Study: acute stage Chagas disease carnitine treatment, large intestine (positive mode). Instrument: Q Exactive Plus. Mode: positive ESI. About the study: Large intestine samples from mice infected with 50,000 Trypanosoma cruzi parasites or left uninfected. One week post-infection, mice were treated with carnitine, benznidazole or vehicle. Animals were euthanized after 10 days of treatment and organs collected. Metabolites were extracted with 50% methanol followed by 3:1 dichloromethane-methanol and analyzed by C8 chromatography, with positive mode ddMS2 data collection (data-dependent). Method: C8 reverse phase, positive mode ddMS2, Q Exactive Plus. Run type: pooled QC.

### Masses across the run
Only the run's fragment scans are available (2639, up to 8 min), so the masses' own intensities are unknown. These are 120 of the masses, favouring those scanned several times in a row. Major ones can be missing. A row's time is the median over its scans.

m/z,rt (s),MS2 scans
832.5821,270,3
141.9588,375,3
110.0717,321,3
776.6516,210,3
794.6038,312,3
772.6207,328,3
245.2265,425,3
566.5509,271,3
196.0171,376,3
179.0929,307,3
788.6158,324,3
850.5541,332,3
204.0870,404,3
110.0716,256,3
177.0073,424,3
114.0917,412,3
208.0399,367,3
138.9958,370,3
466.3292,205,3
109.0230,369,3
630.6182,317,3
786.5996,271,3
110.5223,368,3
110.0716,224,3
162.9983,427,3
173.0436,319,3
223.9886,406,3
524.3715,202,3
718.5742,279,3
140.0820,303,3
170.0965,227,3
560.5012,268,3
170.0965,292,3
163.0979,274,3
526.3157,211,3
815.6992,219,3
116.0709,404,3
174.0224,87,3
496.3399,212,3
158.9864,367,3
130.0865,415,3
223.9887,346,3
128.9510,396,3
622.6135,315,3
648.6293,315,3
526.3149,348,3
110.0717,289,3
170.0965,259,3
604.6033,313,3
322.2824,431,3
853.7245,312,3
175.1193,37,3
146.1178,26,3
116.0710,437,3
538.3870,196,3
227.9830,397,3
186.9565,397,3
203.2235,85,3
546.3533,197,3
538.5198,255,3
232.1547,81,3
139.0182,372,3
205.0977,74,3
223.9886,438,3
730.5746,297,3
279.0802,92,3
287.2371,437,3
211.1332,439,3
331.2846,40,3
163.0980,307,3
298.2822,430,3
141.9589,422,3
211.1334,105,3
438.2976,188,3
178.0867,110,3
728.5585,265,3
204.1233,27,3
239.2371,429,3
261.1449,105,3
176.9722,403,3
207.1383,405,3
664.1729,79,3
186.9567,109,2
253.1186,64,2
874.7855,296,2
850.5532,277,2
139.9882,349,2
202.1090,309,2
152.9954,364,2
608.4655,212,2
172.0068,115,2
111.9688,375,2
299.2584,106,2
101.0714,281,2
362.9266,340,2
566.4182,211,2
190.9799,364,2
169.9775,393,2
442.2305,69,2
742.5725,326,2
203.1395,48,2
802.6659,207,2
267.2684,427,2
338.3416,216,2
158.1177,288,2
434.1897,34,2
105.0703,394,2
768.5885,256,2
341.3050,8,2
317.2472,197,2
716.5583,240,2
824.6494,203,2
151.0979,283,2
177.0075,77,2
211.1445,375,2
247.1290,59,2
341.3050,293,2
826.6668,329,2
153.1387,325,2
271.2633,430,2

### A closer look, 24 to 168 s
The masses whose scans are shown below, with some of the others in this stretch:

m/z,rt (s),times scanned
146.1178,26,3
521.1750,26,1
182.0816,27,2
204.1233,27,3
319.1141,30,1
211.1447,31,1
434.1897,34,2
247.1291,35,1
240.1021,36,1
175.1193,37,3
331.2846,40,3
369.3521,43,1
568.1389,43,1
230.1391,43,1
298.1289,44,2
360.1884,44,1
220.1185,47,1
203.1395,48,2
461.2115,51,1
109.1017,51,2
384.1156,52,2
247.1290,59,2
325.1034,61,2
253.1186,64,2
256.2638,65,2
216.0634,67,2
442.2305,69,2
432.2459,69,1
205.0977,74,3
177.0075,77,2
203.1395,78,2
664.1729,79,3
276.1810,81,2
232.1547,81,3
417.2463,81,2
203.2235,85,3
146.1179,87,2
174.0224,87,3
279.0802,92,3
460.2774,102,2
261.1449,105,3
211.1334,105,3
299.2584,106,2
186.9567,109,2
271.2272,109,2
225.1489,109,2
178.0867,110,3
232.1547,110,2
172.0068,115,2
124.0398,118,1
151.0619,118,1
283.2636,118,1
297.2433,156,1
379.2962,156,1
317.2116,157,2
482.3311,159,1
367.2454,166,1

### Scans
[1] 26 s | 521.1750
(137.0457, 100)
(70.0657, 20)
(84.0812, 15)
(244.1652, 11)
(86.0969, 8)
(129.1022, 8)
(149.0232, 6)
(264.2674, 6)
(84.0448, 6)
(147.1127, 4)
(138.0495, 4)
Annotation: Small ions: 86.0969 C5H12N+, 84.0812 C5H10N+, 84.0448 C4H6NO+, 70.0657 C4H8N+. No confident formula. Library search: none.

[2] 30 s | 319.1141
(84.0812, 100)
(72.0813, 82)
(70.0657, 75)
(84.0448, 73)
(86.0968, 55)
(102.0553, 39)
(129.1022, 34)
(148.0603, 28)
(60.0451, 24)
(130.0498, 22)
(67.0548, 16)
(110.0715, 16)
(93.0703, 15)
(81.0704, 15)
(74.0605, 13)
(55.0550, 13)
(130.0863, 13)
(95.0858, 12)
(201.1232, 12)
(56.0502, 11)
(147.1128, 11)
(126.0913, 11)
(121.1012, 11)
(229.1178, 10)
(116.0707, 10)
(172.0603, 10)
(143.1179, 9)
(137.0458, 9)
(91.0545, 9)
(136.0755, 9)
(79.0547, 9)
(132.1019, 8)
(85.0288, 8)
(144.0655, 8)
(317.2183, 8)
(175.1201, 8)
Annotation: Formula candidates: C12H19N2O8+ 0.81. If right, neutral C12H18N2O8, [M+H]+. Assuming C12H19N2O8+: fragments: 229.1178 C10H17N2O4+, 201.1232 C9H17N2O3+, 172.0603 C7H10NO4+, 148.0603 C5H10NO4+, 147.1128 C6H15N2O2+, 144.0655 C6H10NO3+, 143.1179 C7H15N2O+, 136.0755 C8H10NO+, 132.1019 C6H14NO2+, 130.0863 C6H12NO2+, 130.0498 C5H8NO3+, 129.1022 C6H13N2O+, 126.0913 C7H12NO+, 121.1012 C9H13+, 116.0707 C5H10NO2+, 102.0553 C4H8NO2+, 95.0858 C7H11+, 93.0703 C7H9+, 91.0545 C7H7+, 86.0968 C5H12N+, 85.0288 C4H5O2+, 84.0812 C5H10N+, 84.0448 C4H6NO+, 81.0704 C6H9+, 79.0547 C6H7+, 74.0605 C3H8NO+, 72.0813 C4H10N+, 70.0657 C4H8N+, 67.0548 C5H7+, 60.0451 C2H6NO+, 56.0502 C3H6N+, 55.0550 C4H7+. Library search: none.

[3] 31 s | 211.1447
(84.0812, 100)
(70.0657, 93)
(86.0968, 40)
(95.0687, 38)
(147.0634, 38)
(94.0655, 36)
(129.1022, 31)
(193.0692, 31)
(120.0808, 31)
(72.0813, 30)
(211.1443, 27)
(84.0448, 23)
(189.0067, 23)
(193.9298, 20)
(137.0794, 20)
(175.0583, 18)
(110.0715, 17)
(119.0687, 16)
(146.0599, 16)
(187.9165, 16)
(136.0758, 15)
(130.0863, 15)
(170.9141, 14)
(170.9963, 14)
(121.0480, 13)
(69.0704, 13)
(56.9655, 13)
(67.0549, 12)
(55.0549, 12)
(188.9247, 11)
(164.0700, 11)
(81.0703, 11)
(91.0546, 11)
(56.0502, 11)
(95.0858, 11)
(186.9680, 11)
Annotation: Ion formula probably C11H19N2O2+.
Peak formulas, by exact mass: 55.0549: C4H7+ | 56.0502: C3H6N+ | 67.0549: C5H7+ | 69.0704: C5H9+ | 70.0657: C4H8N+ | 72.0813: C4H10N+ | 81.0703: C6H9+ | 84.0448: C4H6NO+ | 84.0812: C5H10N+ | 86.0968: C5H12N+ | 91.0546: C7H7+ | 94.0655: C6H8N+ | 95.0858: C7H11+ | 120.0808: C8H10N+ | 129.1022: C6H13N2O+ | 130.0863: C6H12NO2+ | 136.0758: C8H10NO+ | 211.1443: C11H19N2O2+ precursor

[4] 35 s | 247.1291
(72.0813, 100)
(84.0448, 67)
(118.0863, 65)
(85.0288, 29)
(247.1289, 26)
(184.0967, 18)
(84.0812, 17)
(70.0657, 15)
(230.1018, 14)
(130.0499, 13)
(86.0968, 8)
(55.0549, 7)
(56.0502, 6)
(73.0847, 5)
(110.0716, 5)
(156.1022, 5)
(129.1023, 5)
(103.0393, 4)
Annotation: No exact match. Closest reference: Gamma-Glutamylalanine, CC(NC(=O)CCC(N)C(=O)O)C(=O)O ([M+H]+ 219.0975), shifted by +28.0313 (+C2H4). 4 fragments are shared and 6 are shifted. So [M+H]+ of C10H18N2O5. The formula is firmer than the structure.
Peak formulas, by exact mass: 56.0502: C3H6N+ | 70.0657: C4H8N+ | 72.0813: C4H10N+ | 84.0448: C4H6NO+ | 84.0812: C5H10N+ | 85.0288: C4H5O2+ | 118.0863: C5H12NO2+ | 130.0499: C5H8NO3+ | 156.1022: C8H14NO2+ | 184.0967: C9H14NO3+ | 230.1018: C10H16NO5+ | 247.1289: C10H19N2O5+ precursor

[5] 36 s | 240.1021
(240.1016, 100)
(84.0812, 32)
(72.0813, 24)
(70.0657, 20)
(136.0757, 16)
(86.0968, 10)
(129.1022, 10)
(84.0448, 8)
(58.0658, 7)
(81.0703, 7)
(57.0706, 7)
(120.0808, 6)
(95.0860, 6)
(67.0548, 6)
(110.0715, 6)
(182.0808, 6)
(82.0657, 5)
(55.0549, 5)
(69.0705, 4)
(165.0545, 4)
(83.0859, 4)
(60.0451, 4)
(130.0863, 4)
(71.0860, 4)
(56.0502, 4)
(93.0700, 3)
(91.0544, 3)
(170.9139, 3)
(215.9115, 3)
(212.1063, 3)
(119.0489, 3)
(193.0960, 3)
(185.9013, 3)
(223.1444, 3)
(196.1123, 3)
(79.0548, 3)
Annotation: Formula candidates: C15H14NO2+ 0.85. If right, neutral C15H13NO2, [M+H]+. Assuming C15H14NO2+: assigned product ions: 212.1063 C14H14NO+, 196.1123 C14H14N+, 136.0757 C8H10NO+, 120.0808 C8H10N+, 119.0489 C8H7O+, 93.0700 C7H9+, 91.0544 C7H7+, 84.0448 C4H6NO+, 82.0657 C5H8N+, 81.0703 C6H9+, 79.0548 C6H7+, 70.0657 C4H8N+, 69.0705 C5H9+, 67.0548 C5H7+, 60.0451 C2H6NO+, 58.0658 C3H8N+, 56.0502 C3H6N+, 55.0549 C4H7+. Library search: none.

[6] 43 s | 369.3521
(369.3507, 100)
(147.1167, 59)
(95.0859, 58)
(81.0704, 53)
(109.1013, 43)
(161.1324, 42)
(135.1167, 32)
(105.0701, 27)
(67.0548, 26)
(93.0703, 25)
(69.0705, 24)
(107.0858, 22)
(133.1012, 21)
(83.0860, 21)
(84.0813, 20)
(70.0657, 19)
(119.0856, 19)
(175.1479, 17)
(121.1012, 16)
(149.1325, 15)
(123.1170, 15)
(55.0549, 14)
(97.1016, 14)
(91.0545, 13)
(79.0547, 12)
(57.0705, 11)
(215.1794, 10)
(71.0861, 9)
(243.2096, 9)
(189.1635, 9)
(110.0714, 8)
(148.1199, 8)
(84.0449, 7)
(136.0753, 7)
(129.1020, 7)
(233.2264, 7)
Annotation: Small ions: 161.1324 C12H17+, 149.1325 C11H17+, 147.1167 C11H15+, 135.1167 C10H15+, 133.1012 C10H13+, 123.1170 C9H15+, 121.1012 C9H13+, 119.0856 C9H11+, 110.0714 C5H8N3+, 109.1013 C8H13+, 107.0858 C8H11+, 105.0701 C8H9+, 97.1016 C7H13+, 95.0859 C7H11+, 93.0703 C7H9+, 91.0545 C7H7+, 84.0813 C5H10N+, 84.0449 C4H6NO+, 83.0860 C6H11+, 81.0704 C6H9+, 79.0547 C6H7+, 71.0861 C5H11+, 70.0657 C4H8N+, 69.0705 C5H9+, 67.0548 C5H7+, 57.0705 C4H9+, 55.0549 C4H7+. No confident formula. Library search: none.

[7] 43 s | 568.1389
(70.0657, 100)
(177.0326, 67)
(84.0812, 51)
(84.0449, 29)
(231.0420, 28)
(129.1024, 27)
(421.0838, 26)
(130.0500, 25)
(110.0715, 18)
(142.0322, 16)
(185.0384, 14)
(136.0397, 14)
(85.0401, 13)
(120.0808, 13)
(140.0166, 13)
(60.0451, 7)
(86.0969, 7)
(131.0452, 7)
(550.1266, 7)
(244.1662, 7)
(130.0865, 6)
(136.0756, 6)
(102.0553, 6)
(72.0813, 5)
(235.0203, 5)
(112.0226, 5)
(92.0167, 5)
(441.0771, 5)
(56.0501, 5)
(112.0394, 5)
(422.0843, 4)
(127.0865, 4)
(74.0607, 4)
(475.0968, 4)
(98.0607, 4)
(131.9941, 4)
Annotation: Small ions: 130.0500 C5H8NO3+, 120.0808 C8H10N+, 102.0553 C4H8NO2+, 86.0969 C5H12N+, 85.0401 C3H5N2O+, 84.0812 C5H10N+, 84.0449 C4H6NO+, 72.0813 C4H10N+, 70.0657 C4H8N+, 60.0451 C2H6NO+. Formula candidates: C24H24F2N3O11+ 0.17; C27H26N3O9S+ 0.15; C21H25F3N3O12+ 0.14. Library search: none.

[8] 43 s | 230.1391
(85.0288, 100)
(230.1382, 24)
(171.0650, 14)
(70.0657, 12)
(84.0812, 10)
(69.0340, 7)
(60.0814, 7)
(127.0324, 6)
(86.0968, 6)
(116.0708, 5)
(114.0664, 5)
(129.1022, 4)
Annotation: acylcarnitine; CAR 4:1; C11H19NO4; [M+H]+.
Peak formulas, by exact mass: 60.0814: C3H10N+ | 69.0340: C4H5O+ | 70.0657: C4H8N+ | 84.0812: C5H10N+ | 85.0288: C4H5O2+ | 86.0968: C5H12N+ | 116.0708: C5H10NO2+ | 171.0650: C8H11O4+ | 230.1382: C11H20NO4+ precursor

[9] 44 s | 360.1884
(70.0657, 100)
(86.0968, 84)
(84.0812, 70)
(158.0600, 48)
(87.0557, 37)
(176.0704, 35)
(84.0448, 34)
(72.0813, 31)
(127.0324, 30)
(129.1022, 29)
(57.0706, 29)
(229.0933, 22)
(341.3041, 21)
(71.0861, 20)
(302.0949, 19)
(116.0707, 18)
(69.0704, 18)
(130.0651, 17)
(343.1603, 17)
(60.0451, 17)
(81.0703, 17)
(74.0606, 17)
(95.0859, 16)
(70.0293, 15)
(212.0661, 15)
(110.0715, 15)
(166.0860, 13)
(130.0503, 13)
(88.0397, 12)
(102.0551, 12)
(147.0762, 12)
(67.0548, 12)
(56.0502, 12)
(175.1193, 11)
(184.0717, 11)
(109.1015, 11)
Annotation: Ion formula probably C14H26N5O6+.
Candidates for C14H25N5O6 [M+H]+, with the chance of each: Asn-Asn-Ile, CCC(C)C(NC(=O)C(CC(N)=O)NC(=O)C(N)CC(N)=O)C(=O)O: 0.15 | not listed: 0.85
Peak formulas, by exact mass: 56.0502: C3H6N+ | 57.0706: C4H9+ | 60.0451: C2H6NO+ | 67.0548: C5H7+ | 69.0704: C5H9+ | 70.0293: C3H4NO+ | 70.0657: C4H8N+ | 71.0861: C5H11+ | 72.0813: C4H10N+ | 74.0606: C3H8NO+ | 81.0703: C6H9+ | 84.0448: C4H6NO+ | 84.0812: C5H10N+ | 86.0968: C5H12N+ | 87.0557: C3H7N2O+ | 88.0397: C3H6NO2+ | 95.0859: C7H11+ | 102.0551: C4H8NO2+ | 109.1015: C8H13+ | 110.0715: C5H8N3+ | 116.0707: C5H10NO2+ | 129.1022: C6H13N2O+ | 130.0503: C5H8NO3+ | 130.0651: C9H8N+ | 147.0762: C5H11N2O3+ | 158.0600: C10H8NO+ | 166.0860: C9H12NO2+ | 175.1193: C6H15N4O2+ | 176.0704: C10H10NO2+ | 184.0717: C7H10N3O3+ | 212.0661: C8H10N3O4+ | 229.0933: C8H13N4O4+ | 343.1603: C14H23N4O6+

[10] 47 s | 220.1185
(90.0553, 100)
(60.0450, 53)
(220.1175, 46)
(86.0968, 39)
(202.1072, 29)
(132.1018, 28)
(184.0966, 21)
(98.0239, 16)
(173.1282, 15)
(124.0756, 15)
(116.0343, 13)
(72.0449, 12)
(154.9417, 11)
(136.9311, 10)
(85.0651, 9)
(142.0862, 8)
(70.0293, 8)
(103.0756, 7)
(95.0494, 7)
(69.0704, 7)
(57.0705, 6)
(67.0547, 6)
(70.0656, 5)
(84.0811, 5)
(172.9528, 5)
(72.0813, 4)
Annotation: Tentative: pantothenic acid (C9H17NO5, [M+H]+), O=C(NCCC(=O)O)C(O)C(C)(C)CO, or a close isomer.
Peak formulas, by exact mass: 57.0705: C4H9+ | 67.0547: C5H7+ | 69.0704: C5H9+ | 70.0293: C3H4NO+ | 72.0449: C3H6NO+ | 85.0651: C5H9O+ | 86.0968: C5H12N+ | 90.0553: C3H8NO2+ | 95.0494: C6H7O+ | 98.0239: C4H4NO2+ | 103.0756: C5H11O2+ | 116.0343: C4H6NO3+ | 124.0756: C7H10NO+ | 142.0862: C7H12NO2+ | 184.0966: C9H14NO3+ | 202.1072: C9H16NO4+ | 220.1175: C9H18NO5+ precursor

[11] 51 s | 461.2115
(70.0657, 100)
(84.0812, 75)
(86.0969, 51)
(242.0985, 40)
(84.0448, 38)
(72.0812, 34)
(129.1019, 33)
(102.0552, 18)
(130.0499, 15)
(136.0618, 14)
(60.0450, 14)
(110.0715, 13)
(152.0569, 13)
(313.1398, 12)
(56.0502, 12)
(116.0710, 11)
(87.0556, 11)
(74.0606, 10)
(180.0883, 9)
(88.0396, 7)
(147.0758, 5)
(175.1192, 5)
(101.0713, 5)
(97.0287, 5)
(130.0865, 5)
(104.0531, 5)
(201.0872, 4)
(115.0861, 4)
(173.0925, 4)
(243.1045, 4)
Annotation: Appears at about the same time as scan 10, and together they fit one molecule, C9H17NO5, as [M+H]+ there and [2M+Na]+ here. Tentatively pantothenic acid, CC(C)(CO)C(O)C(=O)NCCC(=O)O (C9H17NO5, [2M+Na]+). This ion alone may not settle the call.
Peak formulas, by exact mass: 56.0502: C3H6N+ | 60.0450: C2H6NO+ | 70.0657: C4H8N+ | 72.0812: C4H10N+ | 74.0606: C3H8NO+ | 84.0448: C4H6NO+ | 84.0812: C5H10N+ | 86.0969: C5H12N+ | 87.0556: C3H7N2O+ | 88.0396: C3H6NO2+ | 97.0287: C5H5O2+ | 101.0713: C4H9N2O+ | 102.0552: C4H8NO2+ | 115.0861: C5H11N2O+ | 116.0710: C5H10NO2+ | 129.1019: C6H13N2O+ | 130.0499: C5H8NO3+ | 130.0865: C6H12NO2+ | 147.0758: C5H11N2O3+ | 173.0925: C7H13N2O3+ | 201.0872: C8H13N2O4+

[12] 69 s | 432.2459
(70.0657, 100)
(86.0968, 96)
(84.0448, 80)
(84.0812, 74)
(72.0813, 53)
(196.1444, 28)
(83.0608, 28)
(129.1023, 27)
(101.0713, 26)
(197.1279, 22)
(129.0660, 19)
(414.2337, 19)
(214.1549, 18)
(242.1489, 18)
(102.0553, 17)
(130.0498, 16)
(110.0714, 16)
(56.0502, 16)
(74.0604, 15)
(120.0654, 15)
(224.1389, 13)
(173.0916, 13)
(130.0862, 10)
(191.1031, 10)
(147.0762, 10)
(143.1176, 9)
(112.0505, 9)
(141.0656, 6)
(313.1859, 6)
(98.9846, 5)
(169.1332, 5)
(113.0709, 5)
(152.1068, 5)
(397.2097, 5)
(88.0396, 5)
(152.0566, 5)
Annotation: C18H34N5O7+; most likely C18H33N5O7 as [M+H]+. No structure assigned.
Candidates for C18H33N5O7 [M+H]+, with the chance of each: CC(C)CC(NC(=O)C(N)CCC(N)=O)C(=O)NC(C)C(=O)NC(C(=O)O)C(C)O (in silico): 0.14 | CCC(C)C(NC(=O)C(N)CCC(N)=O)C(=O)NC(C)C(=O)NC(C(=O)O)C(C)O (in silico): 0.04 | not listed: 0.82
Peak formulas, by exact mass: 56.0502: C3H6N+ | 70.0657: C4H8N+ | 72.0813: C4H10N+ | 74.0604: C3H8NO+ | 83.0608: C4H7N2+ | 84.0448: C4H6NO+ | 84.0812: C5H10N+ | 86.0968: C5H12N+ | 88.0396: C3H6NO2+ | 101.0713: C4H9N2O+ | 102.0553: C4H8NO2+ | 110.0714: C5H8N3+ | 112.0505: C4H6N3O+ | 113.0709: C5H9N2O+ | 120.0654: C4H10NO3+ | 129.0660: C5H9N2O2+ | 129.1023: C6H13N2O+ | 130.0498: C5H8NO3+ | 130.0862: C6H12NO2+ | 141.0656: C6H9N2O2+ | 143.1176: C7H15N2O+ | 147.0762: C5H11N2O3+ | 152.1068: C9H14NO+ | 169.1332: C9H17N2O+ | 173.0916: C7H13N2O3+ | 191.1031: C7H15N2O4+ | 196.1444: C10H18N3O+ | 214.1549: C10H20N3O2+ | 224.1389: C11H18N3O2+ | 313.1859: C14H25N4O4+ | 397.2097: C18H29N4O6+ | 414.2337: C18H32N5O6+

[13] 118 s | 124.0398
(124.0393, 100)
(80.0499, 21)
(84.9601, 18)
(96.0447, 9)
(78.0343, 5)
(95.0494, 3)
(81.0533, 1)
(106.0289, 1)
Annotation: Likely nicotinic acid, O=C(O)c1cccnc1 or a close isomer (C6H5NO2, [M+H]+). Class: Pyridines and derivatives.
Candidates for C6H5NO2 [M+H]+, with the chance of each: nicotinic acid, O=C(O)c1cccnc1: 0.46 | not listed: 0.54
Peak formulas, by exact mass: 78.0343: C5H4N+ | 80.0499: C5H6N+ | 96.0447: C5H6NO+ | 106.0289: C6H4NO+ | 124.0393: C6H6NO2+ precursor

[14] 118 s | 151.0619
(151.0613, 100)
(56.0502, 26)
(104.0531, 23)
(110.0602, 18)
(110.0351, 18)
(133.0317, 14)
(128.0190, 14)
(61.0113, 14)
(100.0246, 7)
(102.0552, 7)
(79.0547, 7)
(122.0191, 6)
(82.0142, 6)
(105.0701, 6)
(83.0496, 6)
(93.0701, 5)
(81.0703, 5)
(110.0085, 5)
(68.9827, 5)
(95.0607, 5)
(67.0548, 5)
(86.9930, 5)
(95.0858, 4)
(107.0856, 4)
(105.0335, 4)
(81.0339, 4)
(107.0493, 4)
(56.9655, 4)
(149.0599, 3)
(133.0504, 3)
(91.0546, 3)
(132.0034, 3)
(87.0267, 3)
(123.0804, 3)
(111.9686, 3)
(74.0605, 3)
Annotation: Composition C6H7N4O+; not identified further. This scan alone may not settle the call.

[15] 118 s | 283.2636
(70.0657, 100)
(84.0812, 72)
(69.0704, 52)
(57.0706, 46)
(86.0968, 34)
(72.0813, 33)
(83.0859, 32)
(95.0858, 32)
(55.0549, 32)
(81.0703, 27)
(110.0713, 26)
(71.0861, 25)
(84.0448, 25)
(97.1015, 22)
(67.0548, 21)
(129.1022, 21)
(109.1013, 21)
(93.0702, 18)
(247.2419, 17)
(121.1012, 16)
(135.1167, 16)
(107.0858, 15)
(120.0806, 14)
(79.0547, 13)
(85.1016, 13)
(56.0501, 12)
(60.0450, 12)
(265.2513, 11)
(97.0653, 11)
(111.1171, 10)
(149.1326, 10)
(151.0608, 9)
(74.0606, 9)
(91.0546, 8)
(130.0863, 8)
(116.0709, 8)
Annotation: Neutral losses: 2 H2O to 247.2419. Small ions: 111.1171 C8H15+, 109.1013 C8H13+, 97.1015 C7H13+, 97.0653 C6H9O+, 95.0858 C7H11+, 85.1016 C6H13+, 83.0859 C6H11+, 81.0703 C6H9+, 79.0547 C6H7+, 74.0606 C3H8NO+, 72.0813 C4H10N+, 71.0861 C5H11+, 70.0657 C4H8N+, 69.0704 C5H9+, 67.0548 C5H7+, 60.0450 C2H6NO+, 57.0706 C4H9+, 56.0501 C3H6N+, 55.0549 C4H7+. No confident formula. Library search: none.

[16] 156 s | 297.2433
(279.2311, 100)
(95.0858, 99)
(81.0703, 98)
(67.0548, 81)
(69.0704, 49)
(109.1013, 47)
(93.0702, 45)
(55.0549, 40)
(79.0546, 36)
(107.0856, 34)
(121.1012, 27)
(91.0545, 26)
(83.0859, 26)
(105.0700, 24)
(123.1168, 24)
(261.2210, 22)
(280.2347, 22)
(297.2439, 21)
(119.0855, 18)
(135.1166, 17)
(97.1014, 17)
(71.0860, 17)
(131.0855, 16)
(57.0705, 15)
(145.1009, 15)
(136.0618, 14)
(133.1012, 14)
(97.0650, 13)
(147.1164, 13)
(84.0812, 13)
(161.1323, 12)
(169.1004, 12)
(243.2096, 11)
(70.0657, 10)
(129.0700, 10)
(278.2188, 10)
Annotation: Small ions: 135.1166 C10H15+, 123.1168 C9H15+, 121.1012 C9H13+, 109.1013 C8H13+, 107.0856 C8H11+, 97.1014 C7H13+, 97.0650 C6H9O+, 95.0858 C7H11+, 93.0702 C7H9+, 91.0545 C7H7+, 84.0812 C5H10N+, 83.0859 C6H11+, 81.0703 C6H9+, 79.0546 C6H7+, 71.0860 C5H11+, 70.0657 C4H8N+, 69.0704 C5H9+, 67.0548 C5H7+, 57.0705 C4H9+, 55.0549 C4H7+. No confident formula. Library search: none.

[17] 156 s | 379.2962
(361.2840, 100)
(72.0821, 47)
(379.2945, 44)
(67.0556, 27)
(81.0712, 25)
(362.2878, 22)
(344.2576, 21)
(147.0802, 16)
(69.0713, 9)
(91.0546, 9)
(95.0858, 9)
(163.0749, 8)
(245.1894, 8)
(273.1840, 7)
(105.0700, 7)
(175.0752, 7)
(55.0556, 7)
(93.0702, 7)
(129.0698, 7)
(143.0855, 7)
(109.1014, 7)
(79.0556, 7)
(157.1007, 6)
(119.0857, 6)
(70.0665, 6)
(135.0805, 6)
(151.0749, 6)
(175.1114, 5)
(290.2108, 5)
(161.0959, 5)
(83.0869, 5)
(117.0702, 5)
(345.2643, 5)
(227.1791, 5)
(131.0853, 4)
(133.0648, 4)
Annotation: C22H39N2O3+; most likely C22H38N2O3 as [M+H]+. No structure assigned.
Peak formulas, by exact mass: 91.0546: C7H7+ | 93.0702: C7H9+ | 95.0858: C7H11+ | 105.0700: C8H9+ | 109.1014: C8H13+ | 117.0702: C9H9+ | 119.0857: C9H11+ | 129.0698: C10H9+ | 131.0853: C10H11+ | 133.0648: C9H9O+ | 135.0805: C9H11O+ | 143.0855: C11H11+ | 147.0802: C10H11O+ | 151.0749: C9H11O2+ | 157.1007: C12H13+ | 161.0959: C11H13O+ | 163.0749: C10H11O2+ | 175.0752: C11H11O2+ | 175.1114: C12H15O+ | 245.1894: C17H25O+ | 290.2108: C18H28NO2+ | 344.2576: C22H34NO2+ | 361.2840: C22H37N2O2+ | 379.2945: C22H39N2O3+ precursor

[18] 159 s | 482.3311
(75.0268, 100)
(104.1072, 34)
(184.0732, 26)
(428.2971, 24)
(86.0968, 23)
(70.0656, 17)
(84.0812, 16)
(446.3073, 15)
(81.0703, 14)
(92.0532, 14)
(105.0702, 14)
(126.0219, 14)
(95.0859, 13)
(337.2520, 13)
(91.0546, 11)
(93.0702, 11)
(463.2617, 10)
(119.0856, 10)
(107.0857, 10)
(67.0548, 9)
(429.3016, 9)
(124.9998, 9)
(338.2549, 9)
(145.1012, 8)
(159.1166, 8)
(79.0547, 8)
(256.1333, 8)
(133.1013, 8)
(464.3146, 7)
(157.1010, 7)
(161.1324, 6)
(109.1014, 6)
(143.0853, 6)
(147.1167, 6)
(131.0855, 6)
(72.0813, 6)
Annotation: Tentatively CSCCNC1CCC2(C)C(C1)CC(O)C1C2CC(O)C2(C)C(C(C)CCC(=O)O)CCC12 or a related isomer (C27H47NO4S, [M+H]+).
Peak formulas, by exact mass: 67.0548: C5H7+ | 70.0656: C4H8N+ | 72.0813: C4H10N+ | 75.0268: C3H7S+ | 79.0547: C6H7+ | 81.0703: C6H9+ | 84.0812: C5H10N+ | 86.0968: C5H12N+ | 91.0546: C7H7+ | 92.0532: C3H10NS+ | 93.0702: C7H9+ | 95.0859: C7H11+ | 104.1072: C5H14NO+ | 105.0702: C8H9+ | 107.0857: C8H11+ | 109.1014: C8H13+ | 119.0856: C9H11+ | 126.0219: C2H8NO3S+ | 131.0855: C10H11+ | 133.1013: C10H13+ | 143.0853: C11H11+ | 145.1012: C11H13+ | 147.1167: C11H15+ | 157.1010: C12H13+ | 159.1166: C12H15+ | 161.1324: C12H17+ | 256.1333: C16H18NO2+ | 337.2520: C24H33O+ | 446.3073: C27H44NO2S+

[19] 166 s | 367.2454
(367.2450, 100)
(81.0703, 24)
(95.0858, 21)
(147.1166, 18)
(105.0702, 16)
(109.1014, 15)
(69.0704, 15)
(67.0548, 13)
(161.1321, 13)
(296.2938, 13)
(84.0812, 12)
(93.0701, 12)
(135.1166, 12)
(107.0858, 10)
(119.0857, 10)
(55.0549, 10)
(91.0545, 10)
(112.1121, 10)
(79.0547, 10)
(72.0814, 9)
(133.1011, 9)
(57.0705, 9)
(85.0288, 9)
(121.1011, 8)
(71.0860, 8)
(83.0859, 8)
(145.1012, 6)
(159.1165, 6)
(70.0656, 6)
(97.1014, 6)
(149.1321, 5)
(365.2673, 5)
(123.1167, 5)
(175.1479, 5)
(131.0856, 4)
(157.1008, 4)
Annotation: Small ions: 161.1321 C12H17+, 159.1165 C12H15+, 157.1008 C12H13+, 149.1321 C11H17+, 147.1166 C11H15+, 145.1012 C11H13+, 135.1166 C10H15+, 133.1011 C10H13+, 131.0856 C10H11+, 123.1167 C9H15+, 121.1011 C9H13+, 119.0857 C9H11+, 112.1121 C7H14N+, 109.1014 C8H13+, 107.0858 C8H11+, 105.0702 C8H9+, 97.1014 C7H13+, 95.0858 C7H11+, 93.0701 C7H9+, 91.0545 C7H7+, 85.0288 C4H5O2+, 84.0812 C5H10N+, 83.0859 C6H11+, 81.0703 C6H9+, 79.0547 C6H7+, 72.0814 C4H10N+, 71.0860 C5H11+, 70.0656 C4H8N+, 69.0704 C5H9+, 67.0548 C5H7+, 57.0705 C4H9+, 55.0549 C4H7+. No confident formula. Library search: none.

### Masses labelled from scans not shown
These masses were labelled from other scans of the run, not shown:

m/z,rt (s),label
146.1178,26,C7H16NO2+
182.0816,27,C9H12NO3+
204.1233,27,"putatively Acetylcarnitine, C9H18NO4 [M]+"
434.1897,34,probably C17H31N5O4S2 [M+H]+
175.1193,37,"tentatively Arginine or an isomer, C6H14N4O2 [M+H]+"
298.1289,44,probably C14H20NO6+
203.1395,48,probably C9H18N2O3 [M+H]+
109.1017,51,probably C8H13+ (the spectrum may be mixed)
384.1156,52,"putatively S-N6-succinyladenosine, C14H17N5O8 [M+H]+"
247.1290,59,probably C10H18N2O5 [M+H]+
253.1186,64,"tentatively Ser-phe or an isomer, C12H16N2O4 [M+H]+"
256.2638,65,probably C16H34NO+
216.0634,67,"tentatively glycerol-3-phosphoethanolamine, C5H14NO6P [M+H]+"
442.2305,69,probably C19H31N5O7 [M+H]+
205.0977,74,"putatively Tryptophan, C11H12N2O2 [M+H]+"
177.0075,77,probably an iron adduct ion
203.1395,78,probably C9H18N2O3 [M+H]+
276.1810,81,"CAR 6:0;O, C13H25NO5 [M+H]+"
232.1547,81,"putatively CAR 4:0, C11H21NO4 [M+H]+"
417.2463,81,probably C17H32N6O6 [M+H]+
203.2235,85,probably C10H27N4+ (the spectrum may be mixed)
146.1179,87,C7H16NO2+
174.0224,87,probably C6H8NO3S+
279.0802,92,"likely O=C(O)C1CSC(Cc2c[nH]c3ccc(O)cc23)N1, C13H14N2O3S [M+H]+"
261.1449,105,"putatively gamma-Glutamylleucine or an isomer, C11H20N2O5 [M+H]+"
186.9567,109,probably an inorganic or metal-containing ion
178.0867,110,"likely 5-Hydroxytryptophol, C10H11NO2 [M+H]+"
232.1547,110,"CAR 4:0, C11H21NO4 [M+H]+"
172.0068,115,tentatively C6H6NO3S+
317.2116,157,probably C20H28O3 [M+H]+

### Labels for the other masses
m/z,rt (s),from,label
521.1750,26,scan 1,unassigned
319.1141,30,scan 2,unassigned
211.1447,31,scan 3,tentatively C11H19N2O2+
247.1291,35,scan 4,probably C10H18N2O5 [M+H]+
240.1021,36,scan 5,unassigned
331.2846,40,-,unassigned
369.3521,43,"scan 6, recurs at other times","unassigned (perhaps background, or a peak's tail)"
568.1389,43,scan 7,unassigned
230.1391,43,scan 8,"CAR 4:1, C11H19NO4 [M+H]+"
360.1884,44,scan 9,tentatively C14H26N5O6+
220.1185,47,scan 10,"tentatively pantothenic acid or an isomer, C9H17NO5 [M+H]+"
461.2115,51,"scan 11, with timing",probably [2M+Na]+ of the molecule that gives 220.1185 (tentatively pantothenic acid or an isomer)
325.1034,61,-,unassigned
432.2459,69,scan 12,probably C18H33N5O7 [M+H]+
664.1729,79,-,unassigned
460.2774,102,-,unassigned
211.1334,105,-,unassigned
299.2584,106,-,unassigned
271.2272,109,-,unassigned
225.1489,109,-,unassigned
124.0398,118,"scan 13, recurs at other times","likely nicotinic acid or an isomer, C6H5NO2 [M+H]+ (perhaps background, or a peak's tail)"
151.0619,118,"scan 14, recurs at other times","probably C6H7N4O+ (perhaps background, or a peak's tail)"
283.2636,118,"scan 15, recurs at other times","unassigned (perhaps background, or a peak's tail)"
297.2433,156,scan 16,unassigned
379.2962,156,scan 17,probably C22H38N2O3 [M+H]+
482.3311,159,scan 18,"tentatively CSCCNC1CCC2(C)C(C1)CC(O)C1C2CC(O)C2(C)C(C(C)CCC(=O)O)CCC12 or an isomer, C27H47NO4S [M+H]+"
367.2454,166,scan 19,unassigned

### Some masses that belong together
- At 47 s, 2 masses probably come from one molecule, tentatively pantothenic acid or an isomer (C9H17NO5): 220.1185 [M+H]+ and 461.2115 [2M+Na]+.